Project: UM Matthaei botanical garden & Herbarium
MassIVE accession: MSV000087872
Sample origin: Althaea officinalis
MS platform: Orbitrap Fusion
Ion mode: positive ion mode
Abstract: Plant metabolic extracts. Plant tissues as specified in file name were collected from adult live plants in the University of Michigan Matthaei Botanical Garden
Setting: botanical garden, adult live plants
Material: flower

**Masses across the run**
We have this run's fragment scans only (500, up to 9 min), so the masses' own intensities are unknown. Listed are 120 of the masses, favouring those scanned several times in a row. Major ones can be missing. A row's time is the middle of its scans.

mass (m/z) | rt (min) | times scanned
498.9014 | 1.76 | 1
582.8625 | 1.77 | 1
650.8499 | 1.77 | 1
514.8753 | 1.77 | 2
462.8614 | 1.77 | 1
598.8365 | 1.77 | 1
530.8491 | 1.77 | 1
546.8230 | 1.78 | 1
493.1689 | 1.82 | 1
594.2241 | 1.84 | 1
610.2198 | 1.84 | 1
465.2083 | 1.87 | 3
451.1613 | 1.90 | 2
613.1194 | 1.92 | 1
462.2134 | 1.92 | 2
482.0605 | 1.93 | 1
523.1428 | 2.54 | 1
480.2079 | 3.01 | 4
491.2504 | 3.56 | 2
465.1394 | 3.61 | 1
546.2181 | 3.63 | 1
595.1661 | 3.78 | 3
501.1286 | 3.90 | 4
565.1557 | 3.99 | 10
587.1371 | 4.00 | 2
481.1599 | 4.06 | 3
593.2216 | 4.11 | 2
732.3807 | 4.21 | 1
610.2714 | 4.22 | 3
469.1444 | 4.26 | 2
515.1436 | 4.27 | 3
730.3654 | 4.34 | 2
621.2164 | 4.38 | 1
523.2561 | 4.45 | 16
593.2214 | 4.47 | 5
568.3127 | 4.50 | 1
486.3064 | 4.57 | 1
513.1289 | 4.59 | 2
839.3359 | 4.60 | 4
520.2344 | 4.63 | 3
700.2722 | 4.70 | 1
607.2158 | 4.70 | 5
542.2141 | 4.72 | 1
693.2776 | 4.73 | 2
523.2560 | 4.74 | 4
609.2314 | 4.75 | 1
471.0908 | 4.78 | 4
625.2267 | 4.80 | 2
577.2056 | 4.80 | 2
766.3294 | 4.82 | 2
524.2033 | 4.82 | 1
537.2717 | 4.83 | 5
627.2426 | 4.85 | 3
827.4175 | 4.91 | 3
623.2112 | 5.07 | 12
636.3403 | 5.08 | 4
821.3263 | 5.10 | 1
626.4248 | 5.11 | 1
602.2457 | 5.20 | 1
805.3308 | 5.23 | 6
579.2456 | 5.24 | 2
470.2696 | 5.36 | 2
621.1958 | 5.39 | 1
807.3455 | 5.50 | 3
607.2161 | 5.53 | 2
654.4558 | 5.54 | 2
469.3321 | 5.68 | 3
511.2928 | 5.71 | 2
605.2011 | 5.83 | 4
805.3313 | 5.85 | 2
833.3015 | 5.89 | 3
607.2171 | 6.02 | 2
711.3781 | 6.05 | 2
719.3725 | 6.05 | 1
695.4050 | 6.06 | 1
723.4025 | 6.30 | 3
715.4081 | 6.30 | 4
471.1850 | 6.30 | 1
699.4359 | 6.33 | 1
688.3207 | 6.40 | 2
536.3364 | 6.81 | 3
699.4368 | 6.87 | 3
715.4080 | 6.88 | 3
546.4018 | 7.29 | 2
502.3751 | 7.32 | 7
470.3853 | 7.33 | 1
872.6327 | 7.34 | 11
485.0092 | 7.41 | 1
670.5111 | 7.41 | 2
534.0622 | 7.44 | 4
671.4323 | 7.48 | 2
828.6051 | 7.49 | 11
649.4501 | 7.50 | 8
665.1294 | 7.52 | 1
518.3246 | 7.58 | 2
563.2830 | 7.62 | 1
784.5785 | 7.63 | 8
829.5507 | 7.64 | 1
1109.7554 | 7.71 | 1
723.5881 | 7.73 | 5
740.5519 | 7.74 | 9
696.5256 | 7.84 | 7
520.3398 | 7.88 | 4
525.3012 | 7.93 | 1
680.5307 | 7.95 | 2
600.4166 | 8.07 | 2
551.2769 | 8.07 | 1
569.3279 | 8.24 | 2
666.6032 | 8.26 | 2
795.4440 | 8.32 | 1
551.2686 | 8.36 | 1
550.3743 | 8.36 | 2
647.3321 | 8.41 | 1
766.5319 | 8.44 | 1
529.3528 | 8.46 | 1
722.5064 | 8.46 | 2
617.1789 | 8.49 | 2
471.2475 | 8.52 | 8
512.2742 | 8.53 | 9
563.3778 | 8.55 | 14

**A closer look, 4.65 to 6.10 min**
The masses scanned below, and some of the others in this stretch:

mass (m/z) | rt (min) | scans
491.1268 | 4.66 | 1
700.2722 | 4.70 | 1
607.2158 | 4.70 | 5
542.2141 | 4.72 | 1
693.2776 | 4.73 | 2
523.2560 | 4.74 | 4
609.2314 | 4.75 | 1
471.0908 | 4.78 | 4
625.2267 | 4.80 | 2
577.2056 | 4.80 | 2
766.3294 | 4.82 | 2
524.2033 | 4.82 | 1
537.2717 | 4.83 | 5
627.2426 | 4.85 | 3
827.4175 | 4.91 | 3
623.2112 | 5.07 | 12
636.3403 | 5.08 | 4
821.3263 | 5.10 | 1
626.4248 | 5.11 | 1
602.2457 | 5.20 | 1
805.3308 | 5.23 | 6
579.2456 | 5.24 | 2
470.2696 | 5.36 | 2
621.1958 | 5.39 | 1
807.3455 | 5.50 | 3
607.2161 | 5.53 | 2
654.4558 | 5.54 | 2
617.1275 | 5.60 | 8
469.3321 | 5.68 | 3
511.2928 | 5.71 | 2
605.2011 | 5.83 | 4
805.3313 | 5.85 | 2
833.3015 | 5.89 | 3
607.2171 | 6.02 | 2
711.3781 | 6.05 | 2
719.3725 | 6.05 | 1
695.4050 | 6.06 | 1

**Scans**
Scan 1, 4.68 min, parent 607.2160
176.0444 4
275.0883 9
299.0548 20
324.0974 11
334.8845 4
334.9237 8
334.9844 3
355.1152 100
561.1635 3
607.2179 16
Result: Best ion formula, uncertain: C31H36NaO11+. A better scan would help confirm this.
Peaks:
m/z 275.0883 C13H16NaO5+
m/z 299.0548 C16H11O6+
m/z 324.0974 C17H17NaO5+•
m/z 355.1152 C18H20NaO6+
m/z 607.2179 C31H36NaO11+ (precursor)

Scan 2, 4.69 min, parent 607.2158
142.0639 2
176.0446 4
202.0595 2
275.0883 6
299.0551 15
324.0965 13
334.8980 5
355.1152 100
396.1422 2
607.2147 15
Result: Best ion formula, uncertain: C31H36NaO11+. A better scan would help confirm this.
Peaks:
m/z 275.0883 C13H16NaO5+
m/z 299.0551 C16H11O6+
m/z 324.0965 C17H17NaO5+•
m/z 355.1152 C18H20NaO6+
m/z 607.2147 C31H36NaO11+ (precursor)

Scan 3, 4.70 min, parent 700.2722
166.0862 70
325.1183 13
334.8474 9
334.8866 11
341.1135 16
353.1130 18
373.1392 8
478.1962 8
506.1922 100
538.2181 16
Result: Best ion formula, uncertain: C34H42N3O13+.
Peaks:
m/z 166.0862 C9H12NO2+
m/z 325.1183 C18H17N2O4+
m/z 341.1135 C18H17N2O5+
m/z 353.1130 C19H17N2O5+
m/z 373.1392 C19H21N2O6+
m/z 478.1962 C26H28N3O6+
m/z 506.1922 C27H28N3O7+ (C7H14O6 lost)
m/z 538.2181 C28H32N3O8+ (C6H10O5 lost)

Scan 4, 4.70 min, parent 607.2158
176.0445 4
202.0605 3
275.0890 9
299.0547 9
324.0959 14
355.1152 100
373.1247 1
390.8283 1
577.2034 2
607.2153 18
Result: Best ion formula, uncertain: C31H36NaO11+. A better scan would help confirm this.
Peaks:
m/z 275.0890 C13H16NaO5+
m/z 299.0547 C16H11O6+
m/z 324.0959 C17H17NaO5+•
m/z 355.1152 C18H20NaO6+
m/z 607.2153 C31H36NaO11+ (precursor)

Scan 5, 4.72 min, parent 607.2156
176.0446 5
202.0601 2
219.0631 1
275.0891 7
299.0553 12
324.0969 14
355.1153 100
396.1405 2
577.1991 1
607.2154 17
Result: Best ion formula, uncertain: C31H36NaO11+. A better scan would help confirm this.
Peaks:
m/z 275.0891 C13H16NaO5+
m/z 299.0553 C16H11O6+
m/z 324.0969 C17H17NaO5+•
m/z 355.1153 C18H20NaO6+
m/z 607.2154 C31H36NaO11+ (precursor)

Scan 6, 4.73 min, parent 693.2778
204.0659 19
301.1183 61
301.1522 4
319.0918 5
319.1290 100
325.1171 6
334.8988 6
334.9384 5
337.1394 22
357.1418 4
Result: C35H41N4O11+; most likely C35H40N4O11 as [M+H]+. No structure assigned. Class: Tetrapyrroles and derivatives.
Peaks:
m/z 204.0659 C11H10NO3+
m/z 301.1183 C16H17N2O4+
m/z 319.0918 C15H15N2O6+
m/z 319.1290 C16H19N2O5+
m/z 325.1171 C18H17N2O4+
m/z 337.1394 C16H21N2O6+
m/z 357.1418 C14H21N4O7+
Structure candidates for C35H40N4O11 [M+H]+, most likely first:
11% COC(=O)C1C(=O)c2c([nH]c(Cc3[nH]c(C=O)c(C)c3CCO)c2C)C1c1[nH]c(C=C2NC(=O)C(C(O)CO)=C2CO)c(C)c1CCC(=O)O (in silico)
89% other

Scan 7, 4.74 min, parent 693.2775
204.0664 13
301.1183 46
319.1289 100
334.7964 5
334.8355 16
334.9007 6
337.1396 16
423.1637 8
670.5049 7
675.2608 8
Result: C35H41N4O11+; most likely C35H40N4O11 as [M+H]+. No structure assigned. Class: Tetrapyrroles and derivatives.
Peaks:
m/z 204.0664 C11H10NO3+
m/z 301.1183 C16H17N2O4+
m/z 319.1289 C16H19N2O5+
m/z 337.1396 C16H21N2O6+
Structure candidates for C35H40N4O11 [M+H]+, most likely first:
11% COC(=O)C1C(=O)c2c([nH]c(Cc3[nH]c(C=O)c(C)c3CCO)c2C)C1c1[nH]c(C=C2NC(=O)C(C(O)CO)=C2CO)c(C)c1CCC(=O)O (in silico)
89% other

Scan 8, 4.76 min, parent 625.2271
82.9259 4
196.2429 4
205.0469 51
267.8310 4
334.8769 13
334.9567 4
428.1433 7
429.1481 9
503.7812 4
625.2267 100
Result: Best ion formula, uncertain: C31H38NaO12+. A better scan would help confirm this.
Peaks:
m/z 205.0469 C9H10NaO4+
m/z 428.1433 C21H25NaO8+•
m/z 625.2267 C31H38NaO12+ (precursor)

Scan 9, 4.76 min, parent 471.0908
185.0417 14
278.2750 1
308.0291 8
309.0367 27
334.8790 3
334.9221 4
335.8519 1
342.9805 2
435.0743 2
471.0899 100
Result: Likely Kaempferol-3-O-glucoside, O=c1c(OC2OC(CO)C(O)C(O)C2O)c(-c2ccc(O)cc2)oc2cc(O)cc(O)c12 or a close isomer (C21H20O11, [M+Na]+). Class: Flavonoids.
Peaks:
m/z 185.0417 C6H10NaO5+
m/z 308.0291 C15H9NaO6+•
m/z 309.0367 C15H10NaO6+ (C6H10O5 lost)
m/z 471.0899 C21H20NaO11+ (precursor)

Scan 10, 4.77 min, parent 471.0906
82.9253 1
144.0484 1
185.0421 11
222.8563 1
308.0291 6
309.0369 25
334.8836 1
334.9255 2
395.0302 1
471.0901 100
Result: Likely Kaempferol-3-O-glucoside, O=c1c(OC2OC(CO)C(O)C(O)C2O)c(-c2ccc(O)cc2)oc2cc(O)cc(O)c12 or a close isomer (C21H20O11, [M+Na]+). Class: Flavonoids.
Peaks:
m/z 185.0421 C6H10NaO5+
m/z 308.0291 C15H9NaO6+•
m/z 309.0369 C15H10NaO6+ (C6H10O5 lost)
m/z 471.0901 C21H20NaO11+ (precursor)

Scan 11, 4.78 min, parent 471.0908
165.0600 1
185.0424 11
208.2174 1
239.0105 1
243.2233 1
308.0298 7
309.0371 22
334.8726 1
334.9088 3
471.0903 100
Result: Likely Kaempferol-3-O-glucoside, O=c1c(OC2OC(CO)C(O)C(O)C2O)c(-c2ccc(O)cc2)oc2cc(O)cc(O)c12 or a close isomer (C21H20O11, [M+Na]+). Class: Flavonoids.
Peaks:
m/z 185.0424 C6H10NaO5+
m/z 308.0298 C15H9NaO6+•
m/z 309.0371 C15H10NaO6+ (C6H10O5 lost)
m/z 471.0903 C21H20NaO11+ (precursor)

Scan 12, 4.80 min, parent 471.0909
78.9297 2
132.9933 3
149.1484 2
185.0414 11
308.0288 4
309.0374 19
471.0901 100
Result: Likely Kaempferol-3-O-glucoside, O=c1c(OC2OC(CO)C(O)C(O)C2O)c(-c2ccc(O)cc2)oc2cc(O)cc(O)c12 or a close isomer (C21H20O11, [M+Na]+). Class: Flavonoids.
Peaks:
m/z 185.0414 C6H10NaO5+
m/z 308.0288 C15H9NaO6+•
m/z 309.0374 C15H10NaO6+ (C6H10O5 lost)
m/z 471.0901 C21H20NaO11+ (precursor)

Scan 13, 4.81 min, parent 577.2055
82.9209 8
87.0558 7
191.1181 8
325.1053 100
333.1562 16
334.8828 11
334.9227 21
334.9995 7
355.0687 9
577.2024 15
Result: C30H34NaO10+; most likely C30H34O10 as [M+Na]+. No structure assigned. A better scan would help confirm this.
Peaks:
m/z 325.1053 C17H18NaO5+
m/z 333.1562 C15H25O8+
m/z 577.2024 C30H34NaO10+ (precursor)
Structure candidates for C30H34O10 [M+Na]+, most likely first:
10% COC1=CC2(C=CC1=O)C(CO)C(c1ccc(O)c(OC)c1)OC2C(CO)Oc1ccc(C=CCO)cc1OC
90% other

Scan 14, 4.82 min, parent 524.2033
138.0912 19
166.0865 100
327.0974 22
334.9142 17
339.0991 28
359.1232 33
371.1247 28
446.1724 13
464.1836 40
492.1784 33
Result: C27H30N3O8+; most likely C27H29N3O8 as [M+H]+. No structure assigned.
Peaks:
m/z 138.0912 C8H12NO+
m/z 166.0865 C9H12NO2+
m/z 327.0974 C17H15N2O5+ (C10H15NO3 lost)
m/z 339.0991 C18H15N2O5+ (C9H15NO3 lost)
m/z 359.1232 C18H19N2O6+ (C9H11NO2 lost)
m/z 371.1247 C19H19N2O6+ (C8H11NO2 lost)
m/z 446.1724 C25H24N3O5+ (C2H6O3 lost)
m/z 492.1784 C26H26N3O7+ (CH4O lost)

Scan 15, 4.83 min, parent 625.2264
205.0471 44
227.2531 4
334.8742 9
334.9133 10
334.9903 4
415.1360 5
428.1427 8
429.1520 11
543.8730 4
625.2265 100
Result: Best ion formula, uncertain: C31H38NaO12+.
Peaks:
m/z 205.0471 C9H10NaO4+
m/z 415.1360 C20H24NaO8+
m/z 428.1427 C21H25NaO8+•
m/z 429.1520 C21H26NaO8+ (C10H12O4 lost)
m/z 625.2265 C31H38NaO12+ (precursor)

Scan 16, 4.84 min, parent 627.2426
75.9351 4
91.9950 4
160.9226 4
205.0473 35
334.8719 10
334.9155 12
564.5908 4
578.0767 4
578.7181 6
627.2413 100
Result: Best ion formula, uncertain: C31H40NaO12+. A better scan would help confirm this.

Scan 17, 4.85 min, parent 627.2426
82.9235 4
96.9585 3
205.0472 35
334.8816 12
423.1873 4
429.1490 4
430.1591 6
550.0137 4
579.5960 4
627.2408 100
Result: Tentatively COc1cc(C(O)C(CO)Oc2ccc(C(O)C(CO)Oc3c(OC)cc(CCCO)cc3OC)cc2OC)ccc1O or a related isomer (C31H40O12, [M+Na]+). A better scan would help confirm this.
Peaks:
m/z 205.0472 C9H10NaO4+
m/z 423.1873 C18H31O11+
m/z 430.1591 C21H27NaO8+•
m/z 627.2408 C31H40NaO12+ (precursor)
Structure candidates for C31H40O12 [M+Na]+, most likely first:
33% COc1cc(C(O)C(CO)Oc2ccc(C(O)C(CO)Oc3c(OC)cc(CCCO)cc3OC)cc2OC)ccc1O
67% other

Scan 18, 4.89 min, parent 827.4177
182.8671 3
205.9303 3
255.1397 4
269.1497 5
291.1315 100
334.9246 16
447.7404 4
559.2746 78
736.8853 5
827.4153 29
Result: Best ion formula, uncertain: C46H57N4O10+. The selected precursor is its M+2 isotope peak.

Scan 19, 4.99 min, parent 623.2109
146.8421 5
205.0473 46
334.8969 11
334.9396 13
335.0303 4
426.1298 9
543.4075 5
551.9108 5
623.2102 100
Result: Best ion formula, uncertain: C31H36NaO12+.
Peaks:
m/z 205.0473 C9H10NaO4+
m/z 623.2102 C31H36NaO12+ (precursor)

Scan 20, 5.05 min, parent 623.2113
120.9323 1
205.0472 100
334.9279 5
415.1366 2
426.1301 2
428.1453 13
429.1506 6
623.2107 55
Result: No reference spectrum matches. Ranked ion formulas (unconfirmed): C28H40KO13+, score 0.17.

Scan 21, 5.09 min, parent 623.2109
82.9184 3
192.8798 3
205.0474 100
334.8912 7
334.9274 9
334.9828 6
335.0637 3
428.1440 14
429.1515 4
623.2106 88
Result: Best ion formula, uncertain: C31H36NaO12+. Another ion of the same compound would help confirm this.
Peaks:
m/z 205.0474 C9H10NaO4+
m/z 428.1440 C21H25NaO8+•
m/z 429.1515 C21H26NaO8+ (C10H10O4 lost)
m/z 623.2106 C31H36NaO12+ (precursor)

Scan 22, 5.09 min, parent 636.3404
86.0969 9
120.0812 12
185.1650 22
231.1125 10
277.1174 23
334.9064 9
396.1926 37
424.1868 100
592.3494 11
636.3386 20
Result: C34H46N5O7+; most likely C34H45N5O7 as [M+H]+. No structure assigned. Class: Carboxylic acids and derivatives.
Peaks:
m/z 86.0969 C5H12N+
m/z 120.0812 C8H10N+
m/z 185.1650 C10H21N2O+
m/z 231.1125 C13H15N2O2+
m/z 396.1926 C22H26N3O4+
m/z 424.1868 C23H26N3O5+
m/z 592.3494 C33H46N5O5+ (CO2 lost)
m/z 636.3386 C34H46N5O7+ (precursor)

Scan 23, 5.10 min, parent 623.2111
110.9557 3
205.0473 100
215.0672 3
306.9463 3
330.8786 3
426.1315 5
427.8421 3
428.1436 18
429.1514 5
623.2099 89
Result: Best ion formula, uncertain: C31H36NaO12+. Another ion of the same compound would help confirm this.
Peaks:
m/z 205.0473 C9H10NaO4+
m/z 428.1436 C21H25NaO8+•
m/z 429.1514 C21H26NaO8+ (C10H10O4 lost)
m/z 623.2099 C31H36NaO12+ (precursor)

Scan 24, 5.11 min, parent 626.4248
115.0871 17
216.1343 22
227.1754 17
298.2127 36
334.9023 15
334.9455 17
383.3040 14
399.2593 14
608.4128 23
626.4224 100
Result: C30H56N7O7+; most likely C30H55N7O7 as [M+H]+. No structure assigned. Class: Carboxylic acids and derivatives.
Peaks:
m/z 115.0871 C5H11N2O+
m/z 216.1343 C9H18N3O3+
m/z 227.1754 C12H23N2O2+
m/z 298.2127 C15H28N3O3+
m/z 608.4128 C30H54N7O6+ (H2O lost)
m/z 626.4224 C30H56N7O7+ (precursor)

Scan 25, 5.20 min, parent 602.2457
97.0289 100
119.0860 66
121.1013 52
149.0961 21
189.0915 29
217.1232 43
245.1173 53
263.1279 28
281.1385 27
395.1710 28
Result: Best ion formula, uncertain: C27H40NO14+.
Peaks:
m/z 97.0289 C5H5O2+
m/z 119.0860 C9H11+
m/z 121.1013 C9H13+
m/z 149.0961 C10H13O+
m/z 189.0915 C12H13O2+
m/z 217.1232 C14H17O2+
m/z 245.1173 C15H17O3+
m/z 263.1279 C15H19O4+
m/z 281.1385 C15H21O5+
m/z 395.1710 C20H27O8+

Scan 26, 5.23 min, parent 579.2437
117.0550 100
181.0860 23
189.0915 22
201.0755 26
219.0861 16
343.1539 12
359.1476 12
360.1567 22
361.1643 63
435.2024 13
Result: Best ion formula, uncertain: C29H39O12+.
Peaks:
m/z 117.0550 C5H9O3+
m/z 181.0860 C10H13O3+
m/z 189.0915 C12H13O2+
m/z 201.0755 C9H13O5+
m/z 219.0861 C9H15O6+
m/z 343.1539 C20H23O5+
m/z 359.1476 C20H23O6+
m/z 360.1567 C20H24O6+•
m/z 361.1643 C20H25O6+
m/z 435.2024 C23H31O8+ (C6H8O4 lost)

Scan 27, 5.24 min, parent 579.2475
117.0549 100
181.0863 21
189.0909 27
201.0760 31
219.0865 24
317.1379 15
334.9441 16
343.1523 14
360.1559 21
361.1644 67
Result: Best ion formula, uncertain: C29H39O12+.
Peaks:
m/z 117.0549 C5H9O3+
m/z 181.0863 C10H13O3+
m/z 189.0909 C12H13O2+
m/z 201.0760 C9H13O5+
m/z 219.0865 C9H15O6+
m/z 317.1379 C18H21O5+
m/z 360.1559 C20H24O6+•
m/z 361.1644 C20H25O6+

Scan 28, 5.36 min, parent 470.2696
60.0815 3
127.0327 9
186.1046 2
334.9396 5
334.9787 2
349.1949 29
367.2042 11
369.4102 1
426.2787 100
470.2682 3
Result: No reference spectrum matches. Ranked ion formulas (unconfirmed): C31H36NO3+, score 0.72. Top candidate: [M+H]+ of C31H35NO3. If C31H36NO3+: fragments: 426.2787 C30H36NO+, 367.2042 C27H27O+, 349.1949 C27H25+. Losses from the precursor: CO2 to 426.2787.

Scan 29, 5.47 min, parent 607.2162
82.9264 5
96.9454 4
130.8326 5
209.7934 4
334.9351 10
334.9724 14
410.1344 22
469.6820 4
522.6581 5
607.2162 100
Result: Best ion formula, uncertain: C28H38NaO13+. The selected precursor is its M+2 isotope peak.

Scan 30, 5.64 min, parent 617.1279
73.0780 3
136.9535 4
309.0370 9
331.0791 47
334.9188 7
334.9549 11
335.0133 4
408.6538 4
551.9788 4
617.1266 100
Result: Tentatively Tiliroside, O=C(C=Cc1ccc(O)cc1)OCC1OC(Oc2c(-c3ccc(O)cc3)oc3cc(O)cc(O)c3c2=O)C(O)C(O)C1O or a related isomer (C30H26O13, [M+Na]+). Class: Flavonoids.
Peaks:
m/z 309.0370 C15H10NaO6+
m/z 331.0791 C15H16NaO7+
m/z 617.1266 C30H26NaO13+ (precursor)

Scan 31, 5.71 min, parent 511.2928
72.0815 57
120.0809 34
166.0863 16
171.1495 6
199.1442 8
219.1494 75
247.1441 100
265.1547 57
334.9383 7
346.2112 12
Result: Likely Bilaid A, CC(C)C(NC(=O)C(N)Cc1ccccc1)C(=O)NC(C(=O)NC(Cc1ccccc1)C(=O)O)C(C)C or a close isomer (C28H38N4O5, [M+H]+).
Peaks:
m/z 72.0815 C4H10N+
m/z 120.0809 C8H10N+
m/z 166.0863 C9H12NO2+
m/z 171.1495 C9H19N2O+
m/z 199.1442 C10H19N2O2+
m/z 219.1494 C13H19N2O+
m/z 247.1441 C14H19N2O2+
m/z 265.1547 C14H21N2O3+
m/z 346.2112 C19H28N3O3+ (C9H11NO2 lost)

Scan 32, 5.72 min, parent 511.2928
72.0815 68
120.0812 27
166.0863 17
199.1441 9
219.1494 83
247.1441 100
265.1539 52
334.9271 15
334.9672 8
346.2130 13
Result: Likely Bilaid A, CC(C)C(NC(=O)C(N)Cc1ccccc1)C(=O)NC(C(=O)NC(Cc1ccccc1)C(=O)O)C(C)C or a close isomer (C28H38N4O5, [M+H]+).
Peaks:
m/z 72.0815 C4H10N+
m/z 120.0812 C8H10N+
m/z 166.0863 C9H12NO2+
m/z 199.1441 C10H19N2O2+
m/z 219.1494 C13H19N2O+
m/z 247.1441 C14H19N2O2+
m/z 265.1539 C14H21N2O3+
m/z 346.2130 C19H28N3O3+ (C9H11NO2 lost)

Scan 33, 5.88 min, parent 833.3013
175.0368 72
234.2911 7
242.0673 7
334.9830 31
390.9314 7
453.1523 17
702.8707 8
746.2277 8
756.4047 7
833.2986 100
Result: C42H50NaO16+; most likely C42H50O16 as [M+Na]+. No structure assigned. A better scan would help confirm this.
Peaks:
m/z 175.0368 C8H8NaO3+
m/z 453.1523 C23H26NaO8+
m/z 833.2986 C42H50NaO16+ (precursor)
Structure candidates for C42H50O16 [M+Na]+, most likely first:
16% COc1cc(C(O)C(CO)Oc2c(OC)cc(C3OCC4C(c5cc(OC)c(OC(CO)C(O)c6ccc(O)c(OC)c6)c(OC)c5)OCC34)cc2OC)ccc1O
4% COc1cc(C(O)C(CO)Oc2ccc(C(O)C(CO)Oc3c(OC)cc(C4OCC5C(c6cc(OC)c(O)c(OC)c6)OCC45)cc3OC)cc2OC)ccc1O
3% COc1cc(C(O)C(CO)Oc2c(OC)cc(C(O)C(CO)Oc3c(OC)cc(C4Oc5c(OC)cc(C=CCO)cc5C4CO)cc3OC)cc2OC)ccc1O
3% COc1cc(C(O)C(CO)Oc2c(OC)cc(C3OCC4C(c5cc(OC)c(OC(CO)C(O)c6cccc(O)c6OC)c(OC)c5)OCC34)cc2OC)ccc1O
74% other

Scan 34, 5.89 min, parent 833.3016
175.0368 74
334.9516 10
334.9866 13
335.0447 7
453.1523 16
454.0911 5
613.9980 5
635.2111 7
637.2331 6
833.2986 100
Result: C42H50NaO16+; most likely C42H50O16 as [M+Na]+. No structure assigned.
Peaks:
m/z 175.0368 C8H8NaO3+
m/z 334.9866 C8H8NaO13+
m/z 335.0447 C8H15O14+
m/z 453.1523 C23H26NaO8+
m/z 833.2986 C42H50NaO16+ (precursor)
Structure candidates for C42H50O16 [M+Na]+, most likely first:
22% COc1cc(C(O)C(CO)Oc2c(OC)cc(C3OCC4C(c5cc(OC)c(OC(CO)C(O)c6ccc(O)c(OC)c6)c(OC)c5)OCC34)cc2OC)ccc1O
6% COc1cc(C(O)C(CO)Oc2ccc(C(O)C(CO)Oc3c(OC)cc(C4OCC5C(c6cc(OC)c(O)c(OC)c6)OCC45)cc3OC)cc2OC)ccc1O
5% COc1cc(C(O)C(CO)Oc2c(OC)cc(C(O)C(CO)Oc3c(OC)cc(C4Oc5c(OC)cc(C=CCO)cc5C4CO)cc3OC)cc2OC)ccc1O
4% COc1cc(C(O)C(CO)Oc2c(OC)cc(C3OCC4C(c5cc(OC)c(OC(CO)C(O)c6cccc(O)c6OC)c(OC)c5)OCC34)cc2OC)ccc1O
63% other

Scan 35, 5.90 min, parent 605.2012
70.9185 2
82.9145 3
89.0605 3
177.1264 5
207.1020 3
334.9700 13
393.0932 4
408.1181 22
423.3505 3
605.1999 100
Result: C31H34NaO11+; most likely C31H34O11 as [M+Na]+. No structure assigned. A better scan would help confirm this.
Peaks:
m/z 89.0605 C4H9O2+
m/z 207.1020 C12H15O3+
m/z 393.0932 C20H18NaO7+
m/z 408.1181 C21H21NaO7+•
m/z 605.1999 C31H34NaO11+ (precursor)

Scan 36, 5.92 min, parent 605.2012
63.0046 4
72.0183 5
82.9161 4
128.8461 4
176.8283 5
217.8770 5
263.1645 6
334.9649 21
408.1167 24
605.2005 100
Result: C31H34NaO11+; most likely C31H34O11 as [M+Na]+. No structure assigned. A better scan would help confirm this.
Peaks:
m/z 263.1645 C16H23O3+
m/z 408.1167 C21H21NaO7+•
m/z 605.2005 C31H34NaO11+ (precursor)

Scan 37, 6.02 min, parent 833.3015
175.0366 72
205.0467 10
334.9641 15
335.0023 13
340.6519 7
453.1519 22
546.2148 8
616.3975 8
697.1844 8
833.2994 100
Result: C42H50NaO16+; most likely C42H50O16 as [M+Na]+. No structure assigned. A better scan would help confirm this.
Peaks:
m/z 175.0366 C8H8NaO3+
m/z 205.0467 C9H10NaO4+
m/z 453.1519 C23H26NaO8+
m/z 833.2994 C42H50NaO16+ (precursor)
Structure candidates for C42H50O16 [M+Na]+, most likely first:
16% COc1cc(C(O)C(CO)Oc2c(OC)cc(C3OCC4C(c5cc(OC)c(OC(CO)C(O)c6ccc(O)c(OC)c6)c(OC)c5)OCC34)cc2OC)ccc1O
4% COc1cc(C(O)C(CO)Oc2ccc(C(O)C(CO)Oc3c(OC)cc(C4OCC5C(c6cc(OC)c(O)c(OC)c6)OCC45)cc3OC)cc2OC)ccc1O
3% COc1cc(C(O)C(CO)Oc2c(OC)cc(C(O)C(CO)Oc3c(OC)cc(C4Oc5c(OC)cc(C=CCO)cc5C4CO)cc3OC)cc2OC)ccc1O
3% COc1cc(C(O)C(CO)Oc2c(OC)cc(C3OCC4C(c5cc(OC)c(OC(CO)C(O)c6cccc(O)c6OC)c(OC)c5)OCC34)cc2OC)ccc1O
74% other

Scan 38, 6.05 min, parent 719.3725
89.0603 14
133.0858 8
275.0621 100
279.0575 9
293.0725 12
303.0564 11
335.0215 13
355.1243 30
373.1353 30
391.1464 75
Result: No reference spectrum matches. No formula scored well. Fragments with one fitting formula: 89.0603 C4H9O2+.

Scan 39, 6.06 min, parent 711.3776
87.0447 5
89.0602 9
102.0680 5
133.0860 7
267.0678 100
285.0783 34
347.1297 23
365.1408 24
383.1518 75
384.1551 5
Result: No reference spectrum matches. No formula scored well. Fragments with one fitting formula: 133.0860 C6H13O3+, 89.0602 C4H9O2+.

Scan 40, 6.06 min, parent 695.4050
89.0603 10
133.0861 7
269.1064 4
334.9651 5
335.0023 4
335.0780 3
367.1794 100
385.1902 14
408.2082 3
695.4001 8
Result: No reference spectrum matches. No formula scored well. Fragments with one fitting formula: 133.0861 C6H13O3+, 89.0603 C4H9O2+.

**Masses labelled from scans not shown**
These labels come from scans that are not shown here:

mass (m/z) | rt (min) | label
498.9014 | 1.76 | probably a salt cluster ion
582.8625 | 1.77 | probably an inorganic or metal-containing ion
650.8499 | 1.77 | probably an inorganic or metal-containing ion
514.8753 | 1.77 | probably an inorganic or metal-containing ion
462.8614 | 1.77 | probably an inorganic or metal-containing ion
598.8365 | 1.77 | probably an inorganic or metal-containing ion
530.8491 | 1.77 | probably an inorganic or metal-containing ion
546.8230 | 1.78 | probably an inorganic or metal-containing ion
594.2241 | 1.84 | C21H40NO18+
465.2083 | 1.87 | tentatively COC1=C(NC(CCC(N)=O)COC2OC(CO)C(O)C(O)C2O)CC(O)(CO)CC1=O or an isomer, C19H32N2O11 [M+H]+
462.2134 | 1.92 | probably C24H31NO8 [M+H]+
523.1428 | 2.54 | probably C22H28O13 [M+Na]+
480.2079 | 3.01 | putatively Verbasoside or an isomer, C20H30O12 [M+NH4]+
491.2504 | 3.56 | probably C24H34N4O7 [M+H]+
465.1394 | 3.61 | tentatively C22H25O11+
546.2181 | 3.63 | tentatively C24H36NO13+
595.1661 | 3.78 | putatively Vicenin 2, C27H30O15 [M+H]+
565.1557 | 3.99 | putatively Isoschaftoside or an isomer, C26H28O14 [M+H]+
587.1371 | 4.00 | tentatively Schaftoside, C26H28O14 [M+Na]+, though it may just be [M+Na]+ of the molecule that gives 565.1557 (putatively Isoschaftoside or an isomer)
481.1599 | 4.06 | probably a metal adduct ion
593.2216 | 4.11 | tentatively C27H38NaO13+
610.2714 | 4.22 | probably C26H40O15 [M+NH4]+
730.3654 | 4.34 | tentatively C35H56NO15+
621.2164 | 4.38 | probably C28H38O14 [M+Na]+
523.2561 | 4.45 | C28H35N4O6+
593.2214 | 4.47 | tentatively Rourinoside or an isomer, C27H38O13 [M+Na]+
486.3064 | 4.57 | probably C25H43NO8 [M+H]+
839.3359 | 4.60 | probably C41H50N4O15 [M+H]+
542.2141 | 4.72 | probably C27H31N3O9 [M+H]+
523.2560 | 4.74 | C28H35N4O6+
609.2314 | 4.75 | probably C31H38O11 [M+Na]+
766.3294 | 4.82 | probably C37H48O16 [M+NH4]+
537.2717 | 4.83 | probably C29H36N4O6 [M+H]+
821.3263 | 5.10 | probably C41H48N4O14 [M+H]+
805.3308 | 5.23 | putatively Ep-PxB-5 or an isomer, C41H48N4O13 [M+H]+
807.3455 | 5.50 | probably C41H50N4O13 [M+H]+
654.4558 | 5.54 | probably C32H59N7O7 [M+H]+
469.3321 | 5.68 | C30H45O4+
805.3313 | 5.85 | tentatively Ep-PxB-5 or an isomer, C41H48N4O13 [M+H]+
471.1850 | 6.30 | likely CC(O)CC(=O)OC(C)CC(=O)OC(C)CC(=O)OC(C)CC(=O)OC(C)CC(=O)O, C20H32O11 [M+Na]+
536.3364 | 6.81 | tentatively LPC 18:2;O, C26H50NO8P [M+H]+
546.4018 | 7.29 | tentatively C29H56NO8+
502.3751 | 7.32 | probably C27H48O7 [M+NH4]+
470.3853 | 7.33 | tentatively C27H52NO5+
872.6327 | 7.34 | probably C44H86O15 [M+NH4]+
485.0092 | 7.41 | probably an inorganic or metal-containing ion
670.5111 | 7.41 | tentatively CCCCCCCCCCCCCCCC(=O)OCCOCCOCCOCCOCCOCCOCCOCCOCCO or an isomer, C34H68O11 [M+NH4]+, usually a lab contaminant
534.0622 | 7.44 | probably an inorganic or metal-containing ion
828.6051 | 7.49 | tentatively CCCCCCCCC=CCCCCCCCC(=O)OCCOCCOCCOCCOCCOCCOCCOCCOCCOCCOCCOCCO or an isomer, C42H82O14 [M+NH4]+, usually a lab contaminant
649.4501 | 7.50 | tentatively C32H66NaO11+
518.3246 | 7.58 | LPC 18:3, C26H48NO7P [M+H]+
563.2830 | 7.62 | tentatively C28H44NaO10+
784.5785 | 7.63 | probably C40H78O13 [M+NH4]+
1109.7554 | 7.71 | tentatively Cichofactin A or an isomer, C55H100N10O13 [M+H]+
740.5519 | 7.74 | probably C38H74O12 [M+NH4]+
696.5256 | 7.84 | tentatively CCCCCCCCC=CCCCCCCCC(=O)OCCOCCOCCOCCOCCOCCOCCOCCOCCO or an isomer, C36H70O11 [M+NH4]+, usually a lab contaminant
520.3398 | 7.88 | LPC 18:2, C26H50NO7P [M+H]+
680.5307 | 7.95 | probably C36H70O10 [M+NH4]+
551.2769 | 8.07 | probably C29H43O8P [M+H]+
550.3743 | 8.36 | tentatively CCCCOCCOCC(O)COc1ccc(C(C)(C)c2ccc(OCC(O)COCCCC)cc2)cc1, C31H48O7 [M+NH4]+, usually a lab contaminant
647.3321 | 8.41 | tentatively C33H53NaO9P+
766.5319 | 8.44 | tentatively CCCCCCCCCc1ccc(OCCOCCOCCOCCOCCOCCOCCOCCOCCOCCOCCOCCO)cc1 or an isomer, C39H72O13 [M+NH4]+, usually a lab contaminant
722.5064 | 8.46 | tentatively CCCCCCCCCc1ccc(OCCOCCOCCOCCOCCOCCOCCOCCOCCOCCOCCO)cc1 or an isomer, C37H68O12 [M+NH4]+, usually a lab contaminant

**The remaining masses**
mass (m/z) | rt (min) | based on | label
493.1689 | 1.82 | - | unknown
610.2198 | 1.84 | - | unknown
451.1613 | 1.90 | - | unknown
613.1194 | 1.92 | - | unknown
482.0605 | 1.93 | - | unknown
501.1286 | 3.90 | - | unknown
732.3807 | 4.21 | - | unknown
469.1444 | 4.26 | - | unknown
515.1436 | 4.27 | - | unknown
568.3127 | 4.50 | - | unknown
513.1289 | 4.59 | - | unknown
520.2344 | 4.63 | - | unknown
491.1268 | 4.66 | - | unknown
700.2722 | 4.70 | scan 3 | tentatively C34H42N3O13+
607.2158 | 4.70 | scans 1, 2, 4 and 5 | tentatively C31H36NaO11+
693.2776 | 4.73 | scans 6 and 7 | probably C35H40N4O11 [M+H]+
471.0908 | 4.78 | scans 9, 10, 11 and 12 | likely Kaempferol-3-O-glucoside or an isomer, C21H20O11 [M+Na]+
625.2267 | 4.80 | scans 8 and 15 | tentatively C31H38NaO12+
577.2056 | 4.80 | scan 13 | probably C30H34O10 [M+Na]+
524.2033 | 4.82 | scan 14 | probably C27H29N3O8 [M+H]+
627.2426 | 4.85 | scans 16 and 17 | tentatively COc1cc(C(O)C(CO)Oc2ccc(C(O)C(CO)Oc3c(OC)cc(CCCO)cc3OC)cc2OC)ccc1O or an isomer, C31H40O12 [M+Na]+
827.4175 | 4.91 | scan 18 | perhaps an isotope peak of C46H57N4O10+
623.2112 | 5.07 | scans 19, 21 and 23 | tentatively C31H36NaO12+
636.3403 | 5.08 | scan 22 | probably C34H45N5O7 [M+H]+
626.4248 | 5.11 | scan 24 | probably C30H55N7O7 [M+H]+
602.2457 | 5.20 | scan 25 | tentatively C27H40NO14+
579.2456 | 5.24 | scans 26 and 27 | tentatively C29H39O12+
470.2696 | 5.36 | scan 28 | unknown
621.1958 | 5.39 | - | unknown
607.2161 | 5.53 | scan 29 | perhaps an isotope peak of C28H38NaO13+
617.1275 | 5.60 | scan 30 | tentatively Tiliroside or an isomer, C30H26O13 [M+Na]+
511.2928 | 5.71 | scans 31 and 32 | likely Bilaid A or an isomer, C28H38N4O5 [M+H]+
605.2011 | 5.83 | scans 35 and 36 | probably C31H34O11 [M+Na]+
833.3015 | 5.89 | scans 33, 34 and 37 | probably C42H50O16 [M+Na]+
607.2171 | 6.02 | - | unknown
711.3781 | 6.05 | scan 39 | unknown
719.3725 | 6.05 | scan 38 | unknown
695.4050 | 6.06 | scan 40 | unknown
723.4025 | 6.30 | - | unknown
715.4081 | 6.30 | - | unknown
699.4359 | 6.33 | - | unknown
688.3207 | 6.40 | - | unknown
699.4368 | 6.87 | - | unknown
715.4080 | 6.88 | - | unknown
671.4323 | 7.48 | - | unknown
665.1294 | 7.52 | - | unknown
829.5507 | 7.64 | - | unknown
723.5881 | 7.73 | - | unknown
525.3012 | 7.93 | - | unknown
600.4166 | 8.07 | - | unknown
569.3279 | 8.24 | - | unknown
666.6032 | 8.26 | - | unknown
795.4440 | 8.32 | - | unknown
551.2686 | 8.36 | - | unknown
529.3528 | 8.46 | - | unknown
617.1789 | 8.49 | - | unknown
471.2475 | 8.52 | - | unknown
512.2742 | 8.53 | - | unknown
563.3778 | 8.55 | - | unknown